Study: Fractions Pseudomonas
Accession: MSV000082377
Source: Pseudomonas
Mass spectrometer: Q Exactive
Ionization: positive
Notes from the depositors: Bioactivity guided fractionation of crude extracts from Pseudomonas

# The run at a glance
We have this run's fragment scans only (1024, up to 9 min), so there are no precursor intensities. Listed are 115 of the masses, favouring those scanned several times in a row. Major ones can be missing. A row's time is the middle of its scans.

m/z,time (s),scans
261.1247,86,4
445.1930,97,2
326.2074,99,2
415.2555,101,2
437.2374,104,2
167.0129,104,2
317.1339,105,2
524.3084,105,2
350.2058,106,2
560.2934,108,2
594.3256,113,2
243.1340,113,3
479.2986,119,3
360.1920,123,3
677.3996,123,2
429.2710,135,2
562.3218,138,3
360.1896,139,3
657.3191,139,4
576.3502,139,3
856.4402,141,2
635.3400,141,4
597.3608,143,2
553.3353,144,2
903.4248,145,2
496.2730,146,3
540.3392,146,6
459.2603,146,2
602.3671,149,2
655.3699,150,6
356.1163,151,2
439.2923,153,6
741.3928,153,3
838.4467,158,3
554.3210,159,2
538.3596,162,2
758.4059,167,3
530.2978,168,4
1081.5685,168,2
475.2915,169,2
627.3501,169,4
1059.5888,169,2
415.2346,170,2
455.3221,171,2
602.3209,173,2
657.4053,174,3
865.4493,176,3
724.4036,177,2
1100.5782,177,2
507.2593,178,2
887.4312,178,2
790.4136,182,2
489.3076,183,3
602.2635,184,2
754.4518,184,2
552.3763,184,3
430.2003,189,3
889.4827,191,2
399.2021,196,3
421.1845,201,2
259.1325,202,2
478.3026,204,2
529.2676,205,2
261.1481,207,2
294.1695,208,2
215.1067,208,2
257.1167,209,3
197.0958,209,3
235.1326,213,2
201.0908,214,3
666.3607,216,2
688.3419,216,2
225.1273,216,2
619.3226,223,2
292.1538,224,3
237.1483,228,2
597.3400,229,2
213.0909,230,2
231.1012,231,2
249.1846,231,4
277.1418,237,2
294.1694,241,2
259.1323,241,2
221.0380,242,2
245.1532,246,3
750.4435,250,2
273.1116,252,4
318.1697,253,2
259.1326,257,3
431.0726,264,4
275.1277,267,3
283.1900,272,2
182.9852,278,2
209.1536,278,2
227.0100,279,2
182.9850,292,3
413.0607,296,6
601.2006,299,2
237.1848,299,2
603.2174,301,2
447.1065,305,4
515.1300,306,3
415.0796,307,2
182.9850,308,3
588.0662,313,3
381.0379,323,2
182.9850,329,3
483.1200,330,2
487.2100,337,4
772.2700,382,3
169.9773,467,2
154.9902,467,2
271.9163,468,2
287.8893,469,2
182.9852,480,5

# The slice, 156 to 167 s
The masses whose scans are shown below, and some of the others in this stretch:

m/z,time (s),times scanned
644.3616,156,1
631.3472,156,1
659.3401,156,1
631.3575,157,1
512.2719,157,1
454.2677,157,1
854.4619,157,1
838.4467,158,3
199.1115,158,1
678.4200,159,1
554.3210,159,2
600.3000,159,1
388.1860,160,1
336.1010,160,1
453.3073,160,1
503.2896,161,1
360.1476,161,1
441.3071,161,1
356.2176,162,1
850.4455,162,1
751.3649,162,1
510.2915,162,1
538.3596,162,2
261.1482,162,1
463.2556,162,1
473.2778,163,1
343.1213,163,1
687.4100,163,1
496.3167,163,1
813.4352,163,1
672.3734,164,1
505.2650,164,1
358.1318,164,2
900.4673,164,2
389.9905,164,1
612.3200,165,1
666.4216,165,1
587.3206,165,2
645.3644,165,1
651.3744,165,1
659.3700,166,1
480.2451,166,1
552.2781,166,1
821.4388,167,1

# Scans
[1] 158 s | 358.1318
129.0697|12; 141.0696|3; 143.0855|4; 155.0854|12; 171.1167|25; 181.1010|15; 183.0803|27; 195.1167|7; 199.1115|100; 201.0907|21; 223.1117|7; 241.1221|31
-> Best ion formula, uncertain: C16H24NO6S+. Estimated probability 0.70.

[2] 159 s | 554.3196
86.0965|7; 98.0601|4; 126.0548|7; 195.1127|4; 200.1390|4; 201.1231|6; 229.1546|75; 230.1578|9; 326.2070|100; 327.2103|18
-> Assigned ions: 326.2070 C16H28N3O4+, 229.1546 C11H21N2O3+, 201.1231 C9H17N2O3+, 126.0548 C6H8NO2+, 98.0601 C5H8NO+, 86.0965 C5H12N+. Ion C26H44N5O8+, likely [M+H]+ of C26H43N5O8; structure open. Estimated probability 0.92. Likely class: Polypeptides.
Chance of each structure for C26H43N5O8 [M+H]+:
  CCC(C)C(NC(=O)C1CCCN1C(=O)C1CCCN1C(=O)C(NC(=O)C(N)CC(=O)O)C(C)CC)C(=O)O (in silico) 0.08
  CCC(C)C(NC(=O)C(N)CC(=O)O)C(=O)N1CCCC1C(=O)N1CCCC1C(=O)NC(CC(C)C)C(=O)O (in silico) 0.03
  something else 0.89

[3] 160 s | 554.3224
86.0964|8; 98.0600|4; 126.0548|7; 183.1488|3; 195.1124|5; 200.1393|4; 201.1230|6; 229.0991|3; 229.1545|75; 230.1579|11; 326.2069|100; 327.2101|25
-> Fragment formulas: 326.2069 C16H28N3O4+, 229.1545 C11H21N2O3+, 201.1230 C9H17N2O3+, 195.1124 C10H15N2O2+, 126.0548 C6H8NO2+, 86.0964 C5H12N+. Ion C26H44N5O8+, likely [M+H]+ of C26H43N5O8; structure open. Estimated probability 0.92.
Chance of each structure for C26H43N5O8 [M+H]+:
  CCC(C)C(NC(=O)C1CCCN1C(=O)C1CCCN1C(=O)C(NC(=O)C(N)CC(=O)O)C(C)CC)C(=O)O (in silico) 0.08
  CCC(C)C(NC(=O)C(N)CC(=O)O)C(=O)N1CCCC1C(=O)N1CCCC1C(=O)NC(CC(C)C)C(=O)O (in silico) 0.03
  something else 0.89

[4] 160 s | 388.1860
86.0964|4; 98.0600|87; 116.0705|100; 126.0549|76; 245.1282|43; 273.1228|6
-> Fragment formulas: 116.0705 C5H10NO2+, 98.0600 C5H8NO+. Ion C20H26N3O5+, likely [M+H]+ of C20H25N3O5; structure open. Estimated probability 1.00. Likely class: Carboxylic acids and derivatives.
Chance of each structure for C20H25N3O5 [M+H]+:
  O=CN1CCCC1C(=O)NC(Cc1ccccc1)C(=O)N1CCCC1C(=O)O (in silico) 0.20
  O=C1CCN(C(=O)NC(Cc2ccccc2)C(=O)N2CCCC2C(=O)O)CC1 0.03
  something else 0.77

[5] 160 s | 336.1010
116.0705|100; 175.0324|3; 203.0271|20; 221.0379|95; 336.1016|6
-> Fragment formulas: 221.0379 C10H9N2O2S+, 203.0271 C10H7N2OS+, 116.0705 C5H10NO2+. Best ion formula, uncertain: C15H18N3O4S+. Estimated probability 0.69.

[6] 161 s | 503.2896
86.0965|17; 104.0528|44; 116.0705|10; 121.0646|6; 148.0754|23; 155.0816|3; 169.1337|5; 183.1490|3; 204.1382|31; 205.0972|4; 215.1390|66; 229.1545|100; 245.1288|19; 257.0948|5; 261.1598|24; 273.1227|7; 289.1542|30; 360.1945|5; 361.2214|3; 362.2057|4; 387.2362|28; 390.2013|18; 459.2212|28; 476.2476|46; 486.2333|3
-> Fragments with one fitting formula: 116.0705 C5H10NO2+, 86.0965 C5H12N+.

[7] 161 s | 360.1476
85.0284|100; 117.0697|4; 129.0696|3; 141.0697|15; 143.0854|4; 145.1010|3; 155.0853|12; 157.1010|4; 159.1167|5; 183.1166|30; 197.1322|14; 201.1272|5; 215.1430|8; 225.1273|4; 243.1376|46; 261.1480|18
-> Fragments with one fitting formula: 159.1167 C12H15+, 155.0853 C12H11+, 141.0697 C11H9+, 85.0284 C4H5O2+.

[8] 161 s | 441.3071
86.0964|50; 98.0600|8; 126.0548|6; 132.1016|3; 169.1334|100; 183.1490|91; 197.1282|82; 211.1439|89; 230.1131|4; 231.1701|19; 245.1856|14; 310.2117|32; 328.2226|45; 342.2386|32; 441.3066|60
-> Peaks explained: 211.1439 C11H19N2O2+, 183.1490 C10H19N2O+, 169.1334 C9H17N2O+. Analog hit: diprotin A | CCC(C)C(N)C(=O)N1CCCC1C(=O)NC(C(=O)O)C(C)CC | [M+H]+ | delta +99.0684 | +C5H9NO. Likely C22H40N4O5, observed as [M+H]+. Treat the relationship as a lead only.

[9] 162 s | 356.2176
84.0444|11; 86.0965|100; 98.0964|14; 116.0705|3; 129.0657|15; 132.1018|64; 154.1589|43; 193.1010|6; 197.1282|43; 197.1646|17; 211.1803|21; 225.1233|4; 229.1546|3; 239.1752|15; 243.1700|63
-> Ion formula C17H30N3O5+; adduct and structure open. Estimated probability 1.00.

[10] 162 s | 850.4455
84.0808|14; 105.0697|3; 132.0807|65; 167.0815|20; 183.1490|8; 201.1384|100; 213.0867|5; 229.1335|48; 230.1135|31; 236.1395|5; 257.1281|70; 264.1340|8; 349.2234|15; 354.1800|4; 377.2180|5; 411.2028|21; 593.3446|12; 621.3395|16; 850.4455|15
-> Assigned product ions: 257.1281 C15H17N2O2+, 229.1335 C14H17N2O+, 201.1384 C13H17N2+, 167.0815 C8H11N2O2+, 132.0807 C9H10N+, 84.0808 C5H10N+. Best ion formula, uncertain: C42H60N9O10+. Estimated probability 0.59.

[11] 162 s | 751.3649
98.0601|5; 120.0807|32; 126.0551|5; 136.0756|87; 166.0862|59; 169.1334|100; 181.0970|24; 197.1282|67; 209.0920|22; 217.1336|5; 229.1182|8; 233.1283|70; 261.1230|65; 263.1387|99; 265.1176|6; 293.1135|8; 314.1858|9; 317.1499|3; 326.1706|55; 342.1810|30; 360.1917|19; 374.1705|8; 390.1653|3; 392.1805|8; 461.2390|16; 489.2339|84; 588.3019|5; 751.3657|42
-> Assigned ions: 489.2339 C24H33N4O7+, 263.1387 C14H19N2O3+, 233.1283 C13H17N2O2+, 197.1282 C10H17N2O2+, 169.1334 C9H17N2O+, 136.0756 C8H10NO+. Likely CC(C)C(NC(=O)C1CCCN1C(=O)C(N)Cc1ccc(O)cc1)C(=O)NC(CCC(=O)O)C(=O)N1CCCC1C(=O)NC(Cc1ccccc1)C(=O)O or a close isomer (C38H50N6O10, [M+H]+). Estimated probability 0.79. Likely class: Carboxylic acids and derivatives.

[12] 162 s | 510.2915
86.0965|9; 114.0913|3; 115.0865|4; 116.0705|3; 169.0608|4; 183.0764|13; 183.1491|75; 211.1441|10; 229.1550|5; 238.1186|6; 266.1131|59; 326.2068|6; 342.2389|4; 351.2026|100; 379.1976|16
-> Peaks explained: 351.2026 C17H27N4O4+, 183.1491 C10H19N2O+. Best ion formula, uncertain: C24H40N5O7+. Estimated probability 0.66.

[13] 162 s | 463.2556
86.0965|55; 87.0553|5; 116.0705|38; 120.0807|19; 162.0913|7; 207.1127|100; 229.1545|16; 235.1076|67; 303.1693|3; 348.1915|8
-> Fragments: 235.1076 C12H15N2O3+, 207.1127 C11H15N2O2+. Ion C23H35N4O6+, likely [M+H]+ of C23H34N4O6; structure open. Estimated probability 1.00.
Chance of each structure for C23H34N4O6 [M+H]+:
  CCC(C)C(NC(=O)C(Cc1ccccc1)NC(=O)C(N)CO)C(=O)N1CCCC1C(=O)O (in silico) 0.07
  CC(C)CC(NC(=O)C(Cc1ccccc1)NC(=O)C(N)CO)C(=O)N1CCCC1C(=O)O (in silico) 0.07
  something else 0.86

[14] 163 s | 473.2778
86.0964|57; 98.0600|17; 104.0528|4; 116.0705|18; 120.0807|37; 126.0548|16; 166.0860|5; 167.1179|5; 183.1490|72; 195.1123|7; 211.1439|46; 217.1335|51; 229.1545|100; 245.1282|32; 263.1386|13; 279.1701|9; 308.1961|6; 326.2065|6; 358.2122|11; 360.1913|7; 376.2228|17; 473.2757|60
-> Best ion formula, uncertain: C25H37N4O5+. This scan alone may not settle the call. Estimated probability 0.73.
Chance of each structure for C25H36N4O5 [M+H]+:
  CCC(C)C(NC(=O)C1CCCN1C(=O)C(Cc1ccccc1)NC(=O)C1CCCN1)C(=O)O (in silico) 0.12
  something else 0.88

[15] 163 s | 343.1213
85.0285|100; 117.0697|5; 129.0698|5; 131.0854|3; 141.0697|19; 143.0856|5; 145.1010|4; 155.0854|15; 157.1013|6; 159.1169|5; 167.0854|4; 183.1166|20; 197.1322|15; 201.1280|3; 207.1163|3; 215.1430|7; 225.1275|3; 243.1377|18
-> Tentative formulas, best first: C16H23O6S+, score 0.30. Fragments with one fitting formula: 157.1013 C12H13+, 155.0854 C12H11+, 143.0856 C11H11+, 141.0697 C11H9+, 85.0285 C4H5O2+.

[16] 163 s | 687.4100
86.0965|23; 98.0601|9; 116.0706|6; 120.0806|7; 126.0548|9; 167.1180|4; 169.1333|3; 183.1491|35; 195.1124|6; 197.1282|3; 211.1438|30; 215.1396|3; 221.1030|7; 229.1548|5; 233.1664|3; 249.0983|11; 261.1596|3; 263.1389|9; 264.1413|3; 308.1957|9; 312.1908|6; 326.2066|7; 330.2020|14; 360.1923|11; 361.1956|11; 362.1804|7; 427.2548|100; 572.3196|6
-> Fragments with one fitting formula: 120.0806 C8H10N+, 116.0706 C5H10NO2+, 98.0601 C5H8NO+, 86.0965 C5H12N+. Commonly read as 86.0965 (leucine or isoleucine immonium), though other structures fit.

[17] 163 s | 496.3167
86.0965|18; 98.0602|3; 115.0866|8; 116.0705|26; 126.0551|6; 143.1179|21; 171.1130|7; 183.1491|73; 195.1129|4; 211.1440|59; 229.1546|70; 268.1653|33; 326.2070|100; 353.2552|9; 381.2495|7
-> Tentative formulas, best first: C29H42N3O4+, score 0.24. Fragments with one fitting formula: 143.1179 C7H15N2O+, 126.0551 C6H8NO2+, 116.0705 C5H10NO2+, 115.0866 C5H11N2O+, 86.0965 C5H12N+. Commonly read as 86.0965 (leucine or isoleucine immonium), though other structures fit.

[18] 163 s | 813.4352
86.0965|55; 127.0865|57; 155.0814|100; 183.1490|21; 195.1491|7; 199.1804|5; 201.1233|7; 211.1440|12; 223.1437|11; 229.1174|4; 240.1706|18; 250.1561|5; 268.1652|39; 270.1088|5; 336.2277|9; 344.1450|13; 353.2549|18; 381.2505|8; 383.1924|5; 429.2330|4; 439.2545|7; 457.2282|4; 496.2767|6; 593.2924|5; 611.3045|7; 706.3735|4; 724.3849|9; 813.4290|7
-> Peaks explained: 155.0814 C7H11N2O2+, 127.0865 C6H11N2O+. Ion C36H61N8O13+, likely [M+H]+ of C36H60N8O13; structure open. Estimated probability 0.98.

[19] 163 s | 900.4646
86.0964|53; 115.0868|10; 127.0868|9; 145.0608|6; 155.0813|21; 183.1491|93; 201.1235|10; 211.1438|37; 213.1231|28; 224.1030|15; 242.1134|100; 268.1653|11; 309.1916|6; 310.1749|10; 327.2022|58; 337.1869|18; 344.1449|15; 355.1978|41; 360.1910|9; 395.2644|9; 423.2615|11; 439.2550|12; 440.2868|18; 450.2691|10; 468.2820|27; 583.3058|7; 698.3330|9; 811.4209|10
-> Fragments with one fitting formula: 145.0608 C5H9N2O3+, 127.0868 C6H11N2O+, 115.0868 C5H11N2O+, 86.0964 C5H12N+. Commonly read as 86.0964 (leucine or isoleucine immonium), though other structures fit.

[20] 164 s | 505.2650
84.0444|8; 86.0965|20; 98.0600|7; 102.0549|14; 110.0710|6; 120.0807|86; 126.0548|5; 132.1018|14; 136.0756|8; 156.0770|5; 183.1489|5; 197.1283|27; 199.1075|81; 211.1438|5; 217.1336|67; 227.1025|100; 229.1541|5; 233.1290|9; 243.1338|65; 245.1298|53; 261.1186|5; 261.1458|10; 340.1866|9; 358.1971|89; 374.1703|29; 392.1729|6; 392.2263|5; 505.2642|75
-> Ion C25H37N4O7+, likely [M+H]+ of C25H36N4O7; structure open. Estimated probability 0.96.

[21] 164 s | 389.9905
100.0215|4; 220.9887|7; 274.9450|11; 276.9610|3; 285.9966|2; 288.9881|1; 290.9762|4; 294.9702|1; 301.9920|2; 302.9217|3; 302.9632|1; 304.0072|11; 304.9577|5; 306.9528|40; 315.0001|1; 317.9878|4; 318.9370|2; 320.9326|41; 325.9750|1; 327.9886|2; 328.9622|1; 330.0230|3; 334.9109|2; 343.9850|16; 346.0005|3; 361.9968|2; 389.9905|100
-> Fragment formulas: 343.9850 C15H11BrN3S+, 320.9326 C12H6BrN2O2S+, 306.9528 C12H8BrN2OS+, 304.0072 C13H11BrN3O+. Best ion formula, uncertain: C16H13BrN3O2S+. Estimated probability 0.54.

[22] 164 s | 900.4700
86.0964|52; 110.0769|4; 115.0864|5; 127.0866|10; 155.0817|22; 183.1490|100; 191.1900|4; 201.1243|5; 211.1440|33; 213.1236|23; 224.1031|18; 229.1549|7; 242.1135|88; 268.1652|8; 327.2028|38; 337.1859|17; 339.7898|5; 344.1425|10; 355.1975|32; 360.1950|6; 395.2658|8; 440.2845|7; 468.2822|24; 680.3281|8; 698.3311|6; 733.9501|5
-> Fragments with one fitting formula: 127.0866 C6H11N2O+, 115.0864 C5H11N2O+, 86.0964 C5H12N+. Commonly read as 86.0964 (leucine or isoleucine immonium), though other structures fit.

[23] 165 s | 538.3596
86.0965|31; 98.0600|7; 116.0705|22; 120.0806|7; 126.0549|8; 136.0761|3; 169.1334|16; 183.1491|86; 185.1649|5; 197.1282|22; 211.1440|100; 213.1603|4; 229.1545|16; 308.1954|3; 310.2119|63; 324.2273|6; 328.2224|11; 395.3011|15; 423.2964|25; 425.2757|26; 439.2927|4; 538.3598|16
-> Ion C27H48N5O6+, likely [M+H]+ of C27H47N5O6; structure open. This scan alone may not settle the call. Estimated probability 0.89.

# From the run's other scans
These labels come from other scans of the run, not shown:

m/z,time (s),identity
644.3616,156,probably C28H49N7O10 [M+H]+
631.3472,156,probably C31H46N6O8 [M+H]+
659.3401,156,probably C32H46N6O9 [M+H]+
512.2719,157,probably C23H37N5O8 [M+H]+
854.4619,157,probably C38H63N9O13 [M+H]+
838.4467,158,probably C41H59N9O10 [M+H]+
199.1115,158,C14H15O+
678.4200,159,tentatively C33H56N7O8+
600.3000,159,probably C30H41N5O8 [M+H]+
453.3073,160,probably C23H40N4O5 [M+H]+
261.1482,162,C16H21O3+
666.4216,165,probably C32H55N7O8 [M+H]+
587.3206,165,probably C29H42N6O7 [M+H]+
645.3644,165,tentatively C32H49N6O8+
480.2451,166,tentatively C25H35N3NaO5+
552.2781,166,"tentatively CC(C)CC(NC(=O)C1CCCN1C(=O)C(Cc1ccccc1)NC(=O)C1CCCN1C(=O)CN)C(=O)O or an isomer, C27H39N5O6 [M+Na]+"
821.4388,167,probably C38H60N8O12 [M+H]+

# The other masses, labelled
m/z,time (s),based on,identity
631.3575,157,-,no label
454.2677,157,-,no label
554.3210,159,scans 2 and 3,probably C26H43N5O8 [M+H]+
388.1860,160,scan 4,probably C20H25N3O5 [M+H]+
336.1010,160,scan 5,tentatively C15H18N3O4S+
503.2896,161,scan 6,no label
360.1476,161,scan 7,no label
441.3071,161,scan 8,probably C22H40N4O5 [M+H]+
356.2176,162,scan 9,C17H30N3O5+
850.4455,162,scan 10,tentatively C42H60N9O10+
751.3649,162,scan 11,"likely CC(C)C(NC(=O)C1CCCN1C(=O)C(N)Cc1ccc(O)cc1)C(=O)NC(CCC(=O)O)C(=O)N1CCCC1C(=O)NC(Cc1ccccc1)C(=O)O or an isomer, C38H50N6O10 [M+H]+"
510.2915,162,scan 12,tentatively C24H40N5O7+
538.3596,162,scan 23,probably C27H47N5O6 [M+H]+
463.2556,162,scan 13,probably C23H34N4O6 [M+H]+
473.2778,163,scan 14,tentatively C25H37N4O5+
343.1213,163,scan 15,no label
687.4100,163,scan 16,no label
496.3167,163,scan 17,no label
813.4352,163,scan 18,probably C36H60N8O13 [M+H]+
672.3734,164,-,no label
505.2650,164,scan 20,probably C25H36N4O7 [M+H]+
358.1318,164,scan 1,tentatively C16H24NO6S+
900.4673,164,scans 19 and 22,no label
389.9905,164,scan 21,tentatively C16H13BrN3O2S+
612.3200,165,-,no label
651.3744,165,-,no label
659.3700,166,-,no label